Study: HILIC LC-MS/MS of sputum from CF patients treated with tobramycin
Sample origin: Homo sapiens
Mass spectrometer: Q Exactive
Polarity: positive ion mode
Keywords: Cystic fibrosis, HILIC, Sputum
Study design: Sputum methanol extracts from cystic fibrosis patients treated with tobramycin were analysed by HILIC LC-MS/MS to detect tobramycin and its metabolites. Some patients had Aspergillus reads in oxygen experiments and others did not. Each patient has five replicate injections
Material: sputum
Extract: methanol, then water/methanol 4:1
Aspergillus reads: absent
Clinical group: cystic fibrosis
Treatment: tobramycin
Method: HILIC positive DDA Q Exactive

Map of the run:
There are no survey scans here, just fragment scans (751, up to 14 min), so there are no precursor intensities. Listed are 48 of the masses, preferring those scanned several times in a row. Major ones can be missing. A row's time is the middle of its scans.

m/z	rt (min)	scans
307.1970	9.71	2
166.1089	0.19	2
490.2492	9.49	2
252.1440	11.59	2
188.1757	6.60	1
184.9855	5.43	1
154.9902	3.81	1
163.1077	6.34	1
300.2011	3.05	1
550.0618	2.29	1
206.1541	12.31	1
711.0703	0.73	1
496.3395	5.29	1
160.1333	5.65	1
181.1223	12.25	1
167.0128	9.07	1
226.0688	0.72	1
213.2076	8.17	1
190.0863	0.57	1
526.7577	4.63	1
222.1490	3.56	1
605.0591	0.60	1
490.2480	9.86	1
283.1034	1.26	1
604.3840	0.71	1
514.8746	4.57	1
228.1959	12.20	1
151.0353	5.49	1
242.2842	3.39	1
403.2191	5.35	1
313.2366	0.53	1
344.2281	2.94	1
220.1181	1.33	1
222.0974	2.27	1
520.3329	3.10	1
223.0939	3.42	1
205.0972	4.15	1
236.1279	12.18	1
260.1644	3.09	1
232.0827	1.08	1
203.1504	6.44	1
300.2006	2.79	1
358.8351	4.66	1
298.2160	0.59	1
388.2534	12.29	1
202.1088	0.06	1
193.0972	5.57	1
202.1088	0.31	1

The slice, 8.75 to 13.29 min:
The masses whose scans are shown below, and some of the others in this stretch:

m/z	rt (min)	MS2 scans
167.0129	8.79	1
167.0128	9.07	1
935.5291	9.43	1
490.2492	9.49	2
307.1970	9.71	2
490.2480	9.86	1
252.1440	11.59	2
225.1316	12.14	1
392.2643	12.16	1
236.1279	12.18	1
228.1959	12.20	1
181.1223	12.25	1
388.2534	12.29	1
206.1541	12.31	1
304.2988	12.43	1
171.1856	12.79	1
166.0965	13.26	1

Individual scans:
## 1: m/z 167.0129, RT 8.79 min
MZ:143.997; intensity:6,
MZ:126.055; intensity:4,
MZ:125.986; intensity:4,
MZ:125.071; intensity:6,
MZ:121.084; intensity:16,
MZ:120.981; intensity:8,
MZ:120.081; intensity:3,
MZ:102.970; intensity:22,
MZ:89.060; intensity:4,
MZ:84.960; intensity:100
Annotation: Reads as inorganic or metal-containing ion.

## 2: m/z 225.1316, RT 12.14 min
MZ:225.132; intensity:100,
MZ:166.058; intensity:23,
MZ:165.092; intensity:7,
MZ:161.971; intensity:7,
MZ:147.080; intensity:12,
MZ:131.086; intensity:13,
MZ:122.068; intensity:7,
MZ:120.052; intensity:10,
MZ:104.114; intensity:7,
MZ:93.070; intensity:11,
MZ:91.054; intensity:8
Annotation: Tentative composition C12H18NO3+. The selected precursor is its M+1 isotope peak.

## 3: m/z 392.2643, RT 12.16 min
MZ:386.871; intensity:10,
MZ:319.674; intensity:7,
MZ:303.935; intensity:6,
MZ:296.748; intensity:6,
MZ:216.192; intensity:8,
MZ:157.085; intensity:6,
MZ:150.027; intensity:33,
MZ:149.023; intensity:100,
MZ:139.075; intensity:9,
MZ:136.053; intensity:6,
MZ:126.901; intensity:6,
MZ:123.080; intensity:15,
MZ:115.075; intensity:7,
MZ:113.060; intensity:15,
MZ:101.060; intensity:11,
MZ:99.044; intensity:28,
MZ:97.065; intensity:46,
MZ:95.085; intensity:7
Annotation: By mass alone: 123.080 C8H11O+, 115.075 C6H11O2+, 113.060 C6H9O2+, 101.060 C5H9O2+, 99.044 C5H7O2+, 97.065 C6H9O+, 95.085 C7H11+. No confident formula. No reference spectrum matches.

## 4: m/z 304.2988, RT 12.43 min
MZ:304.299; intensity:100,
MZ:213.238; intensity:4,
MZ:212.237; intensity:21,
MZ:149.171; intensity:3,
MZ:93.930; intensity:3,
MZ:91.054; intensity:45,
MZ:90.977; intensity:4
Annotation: [M]+ of C21H38N; a weak lead is Benzododecinium, CCCCCCCCCCCC[N+](C)(C)Cc1ccccc1 or something close to it. Class: Benzene and substituted derivatives.
Peak assignments: 304.299: precursor; 212.237: C14H30N+ (C7H8 lost); 91.054: C7H7+

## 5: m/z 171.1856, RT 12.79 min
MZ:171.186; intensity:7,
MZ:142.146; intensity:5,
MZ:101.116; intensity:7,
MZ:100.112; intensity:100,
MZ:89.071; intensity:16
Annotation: C10H23N2+; most likely C10H22N2 as [M+H]+. No structure assigned.
Peak assignments: 171.186: precursor; 100.112: C6H14N+ (C4H9N lost)

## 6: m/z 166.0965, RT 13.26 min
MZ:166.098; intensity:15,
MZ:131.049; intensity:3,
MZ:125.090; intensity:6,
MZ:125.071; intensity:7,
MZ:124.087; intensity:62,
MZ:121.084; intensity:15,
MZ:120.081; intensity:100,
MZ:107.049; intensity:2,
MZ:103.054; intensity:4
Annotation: C8H12N3O+; most likely C8H11N3O as [M+H]+. No structure assigned.

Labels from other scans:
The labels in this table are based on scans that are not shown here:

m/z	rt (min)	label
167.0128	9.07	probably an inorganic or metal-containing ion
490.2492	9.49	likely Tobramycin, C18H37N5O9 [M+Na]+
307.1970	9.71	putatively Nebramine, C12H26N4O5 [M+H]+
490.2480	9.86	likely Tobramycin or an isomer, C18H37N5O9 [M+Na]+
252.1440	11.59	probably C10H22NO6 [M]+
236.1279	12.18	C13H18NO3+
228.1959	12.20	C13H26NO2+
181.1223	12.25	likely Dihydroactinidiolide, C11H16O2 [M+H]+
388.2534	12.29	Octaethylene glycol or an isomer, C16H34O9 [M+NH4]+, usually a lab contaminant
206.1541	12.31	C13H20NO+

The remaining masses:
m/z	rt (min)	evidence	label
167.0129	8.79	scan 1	probably an inorganic or metal-containing ion
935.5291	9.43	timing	probably [2M+H]+ of the molecule that gives 490.2492 (likely Tobramycin)
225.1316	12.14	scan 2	perhaps an isotope peak of C12H18NO3+
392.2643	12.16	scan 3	unknown
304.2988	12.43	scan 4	tentatively Benzododecinium or an isomer, C21H38N [M]+, usually a lab contaminant
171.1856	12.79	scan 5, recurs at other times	probably C10H22N2 [M+H]+ (perhaps background, or a peak's tail)
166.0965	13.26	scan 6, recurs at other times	probably C8H11N3O [M+H]+ (perhaps background, or a peak's tail)

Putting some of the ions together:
- At 9.49 min, 2 masses probably come from one molecule, likely Tobramycin (C18H37N5O9): 490.2492 [M+Na]+ and 935.5291 [2M+H]+.